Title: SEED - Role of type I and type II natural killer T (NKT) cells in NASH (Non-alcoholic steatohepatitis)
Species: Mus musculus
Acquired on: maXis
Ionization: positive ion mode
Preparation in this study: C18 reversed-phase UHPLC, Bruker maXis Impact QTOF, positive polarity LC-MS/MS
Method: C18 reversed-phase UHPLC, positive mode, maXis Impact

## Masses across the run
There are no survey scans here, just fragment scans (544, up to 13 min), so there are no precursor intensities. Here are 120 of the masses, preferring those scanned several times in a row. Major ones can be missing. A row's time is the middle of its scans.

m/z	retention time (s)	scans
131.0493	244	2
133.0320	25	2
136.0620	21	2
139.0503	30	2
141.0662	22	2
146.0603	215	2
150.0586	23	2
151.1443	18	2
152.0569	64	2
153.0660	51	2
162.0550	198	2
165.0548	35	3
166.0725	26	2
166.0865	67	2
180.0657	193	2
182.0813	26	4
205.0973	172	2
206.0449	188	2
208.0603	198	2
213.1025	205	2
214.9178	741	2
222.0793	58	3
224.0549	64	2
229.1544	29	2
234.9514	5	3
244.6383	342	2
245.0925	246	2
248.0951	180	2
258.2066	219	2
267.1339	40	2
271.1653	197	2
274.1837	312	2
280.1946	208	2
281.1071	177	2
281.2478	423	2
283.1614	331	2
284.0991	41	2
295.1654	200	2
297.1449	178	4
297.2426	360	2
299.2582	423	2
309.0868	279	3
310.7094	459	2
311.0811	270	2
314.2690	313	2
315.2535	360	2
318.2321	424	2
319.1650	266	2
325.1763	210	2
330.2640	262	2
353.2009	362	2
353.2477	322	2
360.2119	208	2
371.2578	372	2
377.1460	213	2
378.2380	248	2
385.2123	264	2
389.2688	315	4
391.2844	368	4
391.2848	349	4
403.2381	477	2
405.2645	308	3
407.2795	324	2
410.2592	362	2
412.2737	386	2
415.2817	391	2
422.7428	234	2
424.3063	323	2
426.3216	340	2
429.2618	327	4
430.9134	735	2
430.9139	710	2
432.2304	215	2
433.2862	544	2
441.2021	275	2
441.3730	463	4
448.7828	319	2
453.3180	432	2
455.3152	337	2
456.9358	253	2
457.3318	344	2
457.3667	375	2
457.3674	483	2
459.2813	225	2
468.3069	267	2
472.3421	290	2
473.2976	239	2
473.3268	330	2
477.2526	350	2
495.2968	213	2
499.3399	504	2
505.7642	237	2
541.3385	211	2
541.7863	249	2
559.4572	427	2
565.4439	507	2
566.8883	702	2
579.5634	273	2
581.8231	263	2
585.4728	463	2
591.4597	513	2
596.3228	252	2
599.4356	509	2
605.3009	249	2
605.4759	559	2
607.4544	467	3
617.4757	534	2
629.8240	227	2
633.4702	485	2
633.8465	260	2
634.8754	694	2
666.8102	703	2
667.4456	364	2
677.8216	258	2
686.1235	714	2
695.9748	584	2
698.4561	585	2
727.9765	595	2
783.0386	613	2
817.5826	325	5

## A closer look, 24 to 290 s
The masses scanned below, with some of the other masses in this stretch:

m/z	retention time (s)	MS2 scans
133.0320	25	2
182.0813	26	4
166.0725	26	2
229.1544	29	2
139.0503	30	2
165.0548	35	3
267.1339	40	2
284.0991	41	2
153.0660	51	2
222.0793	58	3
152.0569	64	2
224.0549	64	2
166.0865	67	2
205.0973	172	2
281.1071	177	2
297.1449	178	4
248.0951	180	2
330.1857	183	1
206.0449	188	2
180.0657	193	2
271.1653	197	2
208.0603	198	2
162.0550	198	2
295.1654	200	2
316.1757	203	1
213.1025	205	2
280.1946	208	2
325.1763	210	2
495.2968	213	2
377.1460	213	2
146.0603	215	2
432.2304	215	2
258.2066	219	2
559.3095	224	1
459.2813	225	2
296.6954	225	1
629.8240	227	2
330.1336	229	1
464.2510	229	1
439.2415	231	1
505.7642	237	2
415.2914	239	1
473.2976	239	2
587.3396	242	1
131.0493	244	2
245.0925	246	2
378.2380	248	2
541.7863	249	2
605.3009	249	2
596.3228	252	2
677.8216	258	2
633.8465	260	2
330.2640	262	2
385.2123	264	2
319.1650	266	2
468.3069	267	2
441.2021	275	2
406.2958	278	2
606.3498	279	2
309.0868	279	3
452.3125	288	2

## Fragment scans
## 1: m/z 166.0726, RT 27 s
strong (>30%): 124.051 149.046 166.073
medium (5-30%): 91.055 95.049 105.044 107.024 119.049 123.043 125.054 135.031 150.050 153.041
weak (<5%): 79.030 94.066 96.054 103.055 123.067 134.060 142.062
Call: Likely formula C6H7N5O ([M+H]+, ion C6H8N5O+). Likely class: Imidazopyrimidines.
Fragment ions:
- 166.073 C6H8N5O+ (precursor)
- 149.046 C6H5N4O+ loss of NH3
- 135.031 C5H3N4O+ loss of CH5N
- 124.051 C5H6N3O+ loss of CH2N2
- 123.067 C5H7N4+ loss of HNCO
- 123.043 C5H5N3O+•
- 107.024 C5H3N2O+ loss of CH5N3
- 79.030 C4H3N2+ loss of C2H5N3O
Structure candidates for C6H7N5O [M+H]+, most likely first:
- 0.34 7-MeG, Cn1cnc2nc(N)nc(O)c21
- 0.05 1-Methylguanine, Cn1c(N)nc2nc[nH]c2c1=O
- 0.61 something else

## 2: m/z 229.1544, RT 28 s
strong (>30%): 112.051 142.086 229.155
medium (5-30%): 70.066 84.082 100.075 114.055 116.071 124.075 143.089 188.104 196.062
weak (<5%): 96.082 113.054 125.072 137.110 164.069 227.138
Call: Composition C11H21N2O3+; not identified further.
Fragment ions:
- 229.155 C11H21N2O3+ (precursor)
- 142.086 C7H12NO2+ loss of C4H9NO
- 125.072 C6H9N2O+ loss of C5H12O2
- 124.075 C7H10NO+ loss of C4H11NO2
- 116.071 C5H10NO2+ loss of C6H11NO
- 114.055 C5H8NO2+ loss of C6H13NO
- 100.075 C5H10NO+ loss of C6H11NO2
- 84.082 C5H10N+ loss of C6H11NO3
- 70.066 C4H8N+ loss of C7H13NO3
Structure candidates, most likely first:
- 0.43 Tmap, CC(C(=O)N1CCCC1C(=O)[O-])[N+](C)(C)C as [M]+
- 0.05 C[N+](C)(C)CCC(=O)N1CCCC1C(=O)O as [M]+ (in silico)
- 0.52 something else

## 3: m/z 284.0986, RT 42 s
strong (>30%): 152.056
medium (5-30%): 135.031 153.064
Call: Likely formula C10H13N5O5 ([M+H]+, ion C10H14N5O5+). Likely class: Purine nucleosides.
Fragment ions:
- 152.056 C5H6N5O+ loss of C5H8O4
- 135.031 C5H3N4O+ loss of C5H11NO4
Structure candidates for C10H13N5O5 [M+H]+, most likely first:
- 0.41 Guanosine, Nc1nc2c(ncn2C2OC(CO)C(O)C2O)c(=O)[nH]1
- 0.59 something else

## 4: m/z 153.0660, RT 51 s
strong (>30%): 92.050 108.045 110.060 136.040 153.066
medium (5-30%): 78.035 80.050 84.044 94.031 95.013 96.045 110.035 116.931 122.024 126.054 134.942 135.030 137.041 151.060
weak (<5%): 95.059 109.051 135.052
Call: N1-Methyl-2-pyridone-5-carboxamide, Cn1cc(C(N)=O)ccc1=O; C7H8N2O2, [M+H]+. No standard was run. Likely class: Pyridines and derivatives.
Fragment ions:
- 136.040 C7H6NO2+ loss of NH3
- 122.024 C6H4NO2+ loss of CH5N
- 110.060 C6H8NO+ loss of HNCO
- 108.045 C6H6NO+ loss of CH3NO
- 96.045 C5H6NO+ loss of C2H3NO
- 95.013 C5H3O2+ loss of C2H6N2
- 92.050 C6H6N+ loss of CH3NO2
- 84.044 C4H6NO+ loss of C3H3NO
- 80.050 C5H6N+ loss of C2H3NO2
Structure candidates for C7H8N2O2 [M+H]+, most likely first:
- 0.95 N1-Methyl-2-pyridone-5-carboxamide, Cn1cc(C(N)=O)ccc1=O
- 0.05 something else

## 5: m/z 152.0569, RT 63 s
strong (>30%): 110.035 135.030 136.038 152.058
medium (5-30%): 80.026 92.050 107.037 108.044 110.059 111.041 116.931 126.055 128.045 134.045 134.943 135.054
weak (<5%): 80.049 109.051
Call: Composition C5H6N5O+; not identified further.
Fragment ions:
- 152.058 C5H6N5O+ (precursor)
- 136.038 C5H4N4O+•
- 135.030 C5H3N4O+ loss of NH3
- 110.059 C4H6N4+•
- 110.035 C4H4N3O+ loss of CH2N2
- 109.051 C4H5N4+ loss of HNCO
- 108.044 C4H4N4+•

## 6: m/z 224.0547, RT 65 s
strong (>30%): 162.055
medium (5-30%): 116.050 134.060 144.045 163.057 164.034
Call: Likely formula C10H9NO5 ([M+H]+, ion C10H10NO5+).
Fragment ions:
- 164.034 C8H6NO3+ loss of C2H4O2
- 162.055 C9H8NO2+ loss of CH2O3
- 144.045 C9H6NO+ loss of CH4O4
- 134.060 C8H8NO+ loss of C2H2O4
- 116.050 C8H6N+ loss of C2H4O5
Structure candidates for C10H9NO5 [M+H]+, most likely first:
- 0.45 2,3-dihydro-3,5-dihydroxy-2-oxo-3-indoleacetic acid, O=C(O)CC1(O)C(=O)Nc2ccc(O)cc21
- 0.55 something else

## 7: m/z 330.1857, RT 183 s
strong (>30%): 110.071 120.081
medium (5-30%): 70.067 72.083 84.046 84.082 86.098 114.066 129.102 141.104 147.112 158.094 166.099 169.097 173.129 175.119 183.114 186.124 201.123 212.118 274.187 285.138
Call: Ion formula probably C15H28N3O3S+. Another ion of the same compound would help confirm this.
Fragment ions:
- 212.118 C13H14N3+
- 201.123 C9H17N2O3+ loss of C6H11NS
- 186.124 C8H16N3O2+ loss of C7H12OS
- 173.129 C8H17N2O2+ loss of C7H11NOS
- 169.097 C8H13N2O2+ loss of C7H15NOS
- 147.112 C6H15N2O2+ loss of C9H13NOS
- 129.102 C6H13N2O+
- 120.081 C8H10N+
- 114.066 C4H8N3O+
- 110.071 C5H8N3+

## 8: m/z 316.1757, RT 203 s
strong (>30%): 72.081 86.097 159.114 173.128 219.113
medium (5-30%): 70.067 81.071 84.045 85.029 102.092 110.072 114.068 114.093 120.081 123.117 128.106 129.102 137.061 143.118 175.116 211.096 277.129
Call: Fragments with one fitting formula: 143.118 C7H15N2O+, 129.102 C6H13N2O+, 123.117 C9H15+, 120.081 C8H10N+, 86.097 C5H12N+, 84.045 C4H6NO+, 72.081 C4H10N+. Possible markers: 86.097 (leucine or isoleucine immonium).

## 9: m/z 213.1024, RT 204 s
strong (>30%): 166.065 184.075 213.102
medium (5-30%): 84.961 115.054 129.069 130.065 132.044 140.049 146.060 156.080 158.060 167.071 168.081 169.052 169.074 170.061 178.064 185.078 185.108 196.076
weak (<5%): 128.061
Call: Level 4: C13H12N2O | [M+H]+.
Fragment ions:
- 213.102 C13H13N2O+ (precursor)
- 196.076 C13H10NO+ loss of NH3
- 185.108 C12H13N2+ loss of CO
- 184.075 C12H10NO+ loss of CH3N
- 170.061 C11H8NO+ loss of C2H5N
- 168.081 C12H10N+ loss of CH3NO
- 166.065 C12H8N+ loss of CH5NO
- 158.060 C10H8NO+ loss of C3H5N
- 156.080 C11H10N+ loss of C2H3NO
- 146.060 C9H8NO+ loss of C4H5N
- 140.049 C10H6N+ loss of C3H7NO
- 132.044 C8H6NO+ loss of C5H7N
- 130.065 C9H8N+ loss of C4H5NO
- 115.054 C9H7+ loss of C4H6N2O

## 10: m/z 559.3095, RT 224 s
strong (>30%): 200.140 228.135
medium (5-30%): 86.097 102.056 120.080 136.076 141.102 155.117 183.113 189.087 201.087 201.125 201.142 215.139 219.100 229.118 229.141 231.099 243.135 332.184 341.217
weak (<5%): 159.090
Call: Likely formula C24H42N6O9 ([M+H]+, ion C24H43N6O9+).
Fragment ions:
- 341.217 C15H33O8+
- 231.099 C10H11N6O+
- 229.118 C10H17N2O4+
- 228.135 C10H18N3O3+
- 215.139 C10H19N2O3+
- 201.087 C8H13N2O4+
- 200.140 C9H18N3O2+
- 189.087 C7H13N2O4+
- 183.113 C9H15N2O2+
- 155.117 C8H15N2O+
- 141.102 C7H13N2O+
- 136.076 C8H10NO+
- 120.080 C8H10N+
- 86.097 C5H12N+

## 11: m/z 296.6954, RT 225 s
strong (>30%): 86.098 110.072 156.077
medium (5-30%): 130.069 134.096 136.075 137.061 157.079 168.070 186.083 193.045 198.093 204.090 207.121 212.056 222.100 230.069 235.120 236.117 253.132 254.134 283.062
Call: Unknown.

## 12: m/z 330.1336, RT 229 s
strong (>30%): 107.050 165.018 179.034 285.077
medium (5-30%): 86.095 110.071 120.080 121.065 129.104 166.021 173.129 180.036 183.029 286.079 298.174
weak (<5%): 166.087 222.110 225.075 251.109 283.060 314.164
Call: Ion formula probably C18H20NO5+.
Fragment ions:
- 285.077 C16H13O5+ loss of C2H7N
- 183.029 C8H7O5+ loss of C10H13N
- 179.034 C9H7O4+ loss of C9H13NO
- 166.087 C9H12NO2+ loss of C9H8O3
- 165.018 C8H5O4+ loss of C10H15NO
- 121.065 C8H9O+
- 107.050 C7H7O+

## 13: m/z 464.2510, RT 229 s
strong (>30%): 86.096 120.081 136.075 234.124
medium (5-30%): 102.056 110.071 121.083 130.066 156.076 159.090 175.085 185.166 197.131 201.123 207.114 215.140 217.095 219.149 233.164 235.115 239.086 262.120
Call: Likely formula C22H33N5O6 ([M+H]+, ion C22H34N5O6+). Likely class: Polypeptides.
Fragment ions:
- 262.120 C15H18O4+•
- 239.086 C19H11+
- 234.124 C12H16N3O2+
- 233.164 C14H21N2O+
- 219.149 C13H19N2O+
- 207.114 C11H15N2O2+
- 201.123 C9H17N2O3+
- 185.166 C10H21N2O+
- 175.085 C8H9N5+•
- 136.075 C8H10NO+
- 130.066 C9H8N+
- 120.081 C8H10N+
- 110.071 C5H8N3+
- 86.096 C5H12N+
Structure candidates for C22H33N5O6 [M+H]+, most likely first:
- 0.11 CC(C)CC(NC(=O)C(Cc1ccccc1)NC(=O)C(N)CC(N)=O)C(=O)NC(C)C(=O)O (in silico)
- 0.04 CCC(C)C(NC(=O)C(Cc1ccccc1)NC(=O)C(N)CC(N)=O)C(=O)NC(C)C(=O)O (in silico)
- 0.85 something else

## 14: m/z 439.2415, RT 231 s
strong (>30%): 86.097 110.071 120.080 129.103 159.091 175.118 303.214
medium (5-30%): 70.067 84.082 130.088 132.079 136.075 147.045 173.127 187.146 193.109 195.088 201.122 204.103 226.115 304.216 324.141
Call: Fragments with one fitting formula: 129.103 C6H13N2O+, 120.080 C8H10N+, 110.071 C5H8N3+, 86.097 C5H12N+, 84.082 C5H10N+. Possible markers: 120.080 (phenylalanine immonium), 110.071 (histidine immonium), 86.097 (leucine or isoleucine immonium).

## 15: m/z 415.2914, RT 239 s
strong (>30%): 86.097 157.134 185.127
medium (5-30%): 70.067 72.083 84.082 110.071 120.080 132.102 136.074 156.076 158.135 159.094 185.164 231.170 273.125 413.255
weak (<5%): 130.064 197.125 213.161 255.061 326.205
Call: Likely formula C20H38N4O5 ([M+H]+, ion C20H39N4O5+). Likely class: Polypeptides.
Fragment ions:
- 231.170 C11H23N2O3+ loss of C9H16N2O2
- 213.161 C11H21N2O2+
- 197.125 C5H17N4O4+
- 185.164 C10H21N2O+
- 157.134 C8H17N2O+
- 132.102 C6H14NO2+
- 120.080 C8H10N+
- 110.071 C5H8N3+
- 86.097 C5H12N+

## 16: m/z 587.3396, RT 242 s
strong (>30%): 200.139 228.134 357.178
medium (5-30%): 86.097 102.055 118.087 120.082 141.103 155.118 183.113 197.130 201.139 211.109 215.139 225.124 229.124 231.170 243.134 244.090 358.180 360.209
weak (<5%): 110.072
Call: Likely formula C26H46N6O9 ([M+H]+, ion C26H47N6O9+). Likely class: Carboxylic acids and derivatives.
Fragment ions:
- 360.209 C11H30N5O8+
- 357.178 C15H25N4O6+
- 243.134 C11H19N2O4+
- 231.170 C11H23N2O3+
- 228.134 C10H18N3O3+
- 225.124 C11H17N2O3+
- 215.139 C10H19N2O3+
- 201.139 C13H17N2+
- 200.139 C9H18N3O2+
- 197.130 C10H17N2O2+
- 183.113 C9H15N2O2+
- 155.118 C8H15N2O+
- 141.103 C7H13N2O+
- 120.082 C8H10N+
- 118.087 C5H12NO2+
- 110.072 C5H8N3+
- 102.055 C4H8NO2+
- 86.097 C5H12N+

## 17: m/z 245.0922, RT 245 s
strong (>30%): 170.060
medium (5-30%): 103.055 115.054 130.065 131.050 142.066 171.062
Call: Likely formula C13H12N2O3 ([M+H]+, ion C13H13N2O3+). Likely class: Carboxylic acids and derivatives.
Fragment ions:
- 170.060 C11H8NO+ loss of C2H5NO2
- 142.066 C10H8N+ loss of C3H5NO3
- 131.050 C9H7O+ loss of C4H6N2O2
- 130.065 C9H8N+ loss of C4H5NO3
- 115.054 C9H7+ loss of C4H6N2O3
- 103.055 C8H7+ loss of C5H6N2O3

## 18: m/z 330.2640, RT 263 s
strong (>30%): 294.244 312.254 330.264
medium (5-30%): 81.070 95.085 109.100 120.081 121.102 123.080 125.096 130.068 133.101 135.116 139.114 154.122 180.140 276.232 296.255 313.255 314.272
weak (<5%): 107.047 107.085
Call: Composition C18H36NO4+; not identified further.
Fragment ions:
- 330.264 C18H36NO4+ (precursor)
- 312.254 C18H34NO3+ loss of H2O
- 294.244 C18H32NO2+ loss of 2 H2O
- 276.232 C18H30NO+ loss of 3 H2O
- 154.122 C9H16NO+ loss of C9H20O3
- 135.116 C10H15+
- 133.101 C10H13+
- 125.096 C8H13O+
- 123.080 C8H11O+
- 121.102 C9H13+
- 120.081 C8H10N+
- 107.085 C8H11+
- 95.085 C7H11+
- 81.070 C6H9+

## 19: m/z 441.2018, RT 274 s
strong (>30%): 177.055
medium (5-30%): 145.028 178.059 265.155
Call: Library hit: Diferuloyl putrescine; C24H28N2O6; [M+H]+; COc1cc(C=CC(=O)NCCCCNC(=O)C=Cc2ccc(O)c(OC)c2)ccc1O. (Benzenoids > Phenols).
Fragment ions:
- 265.155 C14H21N2O3+ (piece *NCCCCNC(=O)C=Cc1ccc(O)c(OC)c1)
- 177.055 C10H9O3+ feruloyl acylium
- 145.028 C9H5O2+

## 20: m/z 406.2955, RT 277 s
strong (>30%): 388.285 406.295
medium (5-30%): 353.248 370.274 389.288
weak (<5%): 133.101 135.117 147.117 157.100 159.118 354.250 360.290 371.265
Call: Likely formula C24H39NO4 ([M+H]+, ion C24H40NO4+). Likely class: Steroids and steroid derivatives.
Fragment ions:
- 406.295 C24H40NO4+ (precursor)
- 388.285 C24H38NO3+ loss of H2O
- 370.274 C24H36NO2+ loss of 2 H2O
- 360.290 C23H38NO2+ loss of CH2O2
- 353.248 C24H33O2+ loss of 2 H2O + NH3
- 159.118 C12H15+
- 147.117 C11H15+
- 135.117 C10H15+
- 133.101 C10H13+
Structure candidates for C24H39NO4 [M+H]+, most likely first:
- 0.13 CC(CCC(=O)O)C1CCC2C3C(=NO)CC4CC(O)CCC4(C)C3CCC12C
- 0.10 CC(CCC(=O)O)C1CCC2C3NC(=O)CC4CC(O)CCC4(C)C3CCC12C
- 0.06 CC(CCC(=O)O)C1CCC2C3CCC4CC(O)CCC4(C)C3CC(=O)NC12C
- 0.06 CC(CCC(=O)O)C1CCC2C3C(N)C(=O)C4CC(O)CCC4(C)C3CCC12C (in silico)
- 0.04 CC(CCC(=O)O)C1CCC2C1(C)CCC1C3(C)CCC(O)CC3CC(=O)C12N
- 0.61 something else

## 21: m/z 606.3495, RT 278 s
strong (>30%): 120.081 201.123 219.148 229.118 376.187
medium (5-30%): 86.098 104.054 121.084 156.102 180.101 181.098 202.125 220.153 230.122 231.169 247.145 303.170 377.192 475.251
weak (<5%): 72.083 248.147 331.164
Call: Likely formula C30H47N5O8 ([M+H]+, ion C30H48N5O8+). Likely class: Carboxylic acids and derivatives.
Fragment ions:
- 376.187 C19H26N3O5+
- 303.170 C17H23N2O3+
- 247.145 C14H19N2O2+
- 229.118 C10H17N2O4+
- 219.148 C11H17N5+•
- 201.123 C9H17N2O3+
- 180.101 C10H14NO2+
- 156.102 C8H14NO2+
- 120.081 C8H10N+

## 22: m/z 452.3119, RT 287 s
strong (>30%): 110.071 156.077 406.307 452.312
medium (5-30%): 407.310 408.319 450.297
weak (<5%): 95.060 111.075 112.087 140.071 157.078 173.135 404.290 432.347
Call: Level 3: related to FA 18:2 amide of histidine, with +H2O2 (+34.0055 Da). So [M+H]+ of C24H41N3O5. Treat the relationship as a lead only.
Fragment ions:
- 452.312 C24H42N3O5+ (precursor)
- 406.307 C23H40N3O3+ loss of CH2O2
- 156.077 C6H10N3O2+
- 112.087 C5H10N3+
- 110.071 C5H8N3+
- 95.060 C5H7N2+

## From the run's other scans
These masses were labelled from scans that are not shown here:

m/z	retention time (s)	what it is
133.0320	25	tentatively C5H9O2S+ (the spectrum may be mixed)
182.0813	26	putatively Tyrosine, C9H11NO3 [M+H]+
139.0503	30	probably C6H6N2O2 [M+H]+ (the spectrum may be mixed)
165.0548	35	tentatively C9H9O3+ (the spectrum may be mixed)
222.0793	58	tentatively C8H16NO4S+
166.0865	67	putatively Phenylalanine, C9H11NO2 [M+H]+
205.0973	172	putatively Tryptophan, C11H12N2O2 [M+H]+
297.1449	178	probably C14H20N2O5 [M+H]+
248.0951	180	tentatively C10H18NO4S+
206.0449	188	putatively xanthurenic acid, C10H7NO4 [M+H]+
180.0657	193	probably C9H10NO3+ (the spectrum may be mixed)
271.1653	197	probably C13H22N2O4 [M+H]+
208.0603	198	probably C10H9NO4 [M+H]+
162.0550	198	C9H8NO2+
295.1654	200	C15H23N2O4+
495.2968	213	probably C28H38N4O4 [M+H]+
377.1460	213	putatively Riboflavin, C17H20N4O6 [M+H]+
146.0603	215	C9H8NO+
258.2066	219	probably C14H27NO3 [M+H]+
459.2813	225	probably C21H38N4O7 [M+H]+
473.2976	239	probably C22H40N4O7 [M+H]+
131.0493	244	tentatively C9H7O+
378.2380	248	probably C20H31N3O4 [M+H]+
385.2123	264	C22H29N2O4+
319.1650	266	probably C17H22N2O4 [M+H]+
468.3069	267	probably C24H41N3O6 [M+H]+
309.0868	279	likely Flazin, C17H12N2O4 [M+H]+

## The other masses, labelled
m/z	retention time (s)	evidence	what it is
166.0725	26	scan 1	probably C6H7N5O [M+H]+
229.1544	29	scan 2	C11H21N2O3+
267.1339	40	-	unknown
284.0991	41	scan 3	probably C10H13N5O5 [M+H]+
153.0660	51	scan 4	N1-Methyl-2-pyridone-5-carboxamide, C7H8N2O2 [M+H]+
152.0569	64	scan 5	C5H6N5O+
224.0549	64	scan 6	probably C10H9NO5 [M+H]+
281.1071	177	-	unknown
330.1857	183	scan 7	tentatively C15H28N3O3S+
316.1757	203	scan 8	unknown
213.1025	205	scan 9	probably C13H12N2O [M+H]+
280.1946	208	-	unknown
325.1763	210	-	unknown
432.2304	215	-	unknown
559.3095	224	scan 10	probably C24H42N6O9 [M+H]+
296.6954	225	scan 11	unknown
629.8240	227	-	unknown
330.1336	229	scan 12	tentatively C18H20NO5+
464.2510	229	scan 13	probably C22H33N5O6 [M+H]+
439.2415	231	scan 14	unknown
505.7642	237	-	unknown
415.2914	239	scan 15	probably C20H38N4O5 [M+H]+
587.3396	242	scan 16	probably C26H46N6O9 [M+H]+
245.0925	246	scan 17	probably C13H12N2O3 [M+H]+
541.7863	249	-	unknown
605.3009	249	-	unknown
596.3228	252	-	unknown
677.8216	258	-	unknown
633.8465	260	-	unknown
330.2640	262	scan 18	C18H36NO4+
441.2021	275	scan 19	putatively Diferuloyl putrescine, C24H28N2O6 [M+H]+
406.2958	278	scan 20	probably C24H39NO4 [M+H]+
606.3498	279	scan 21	probably C30H47N5O8 [M+H]+
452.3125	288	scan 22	probably C24H41N3O5 [M+H]+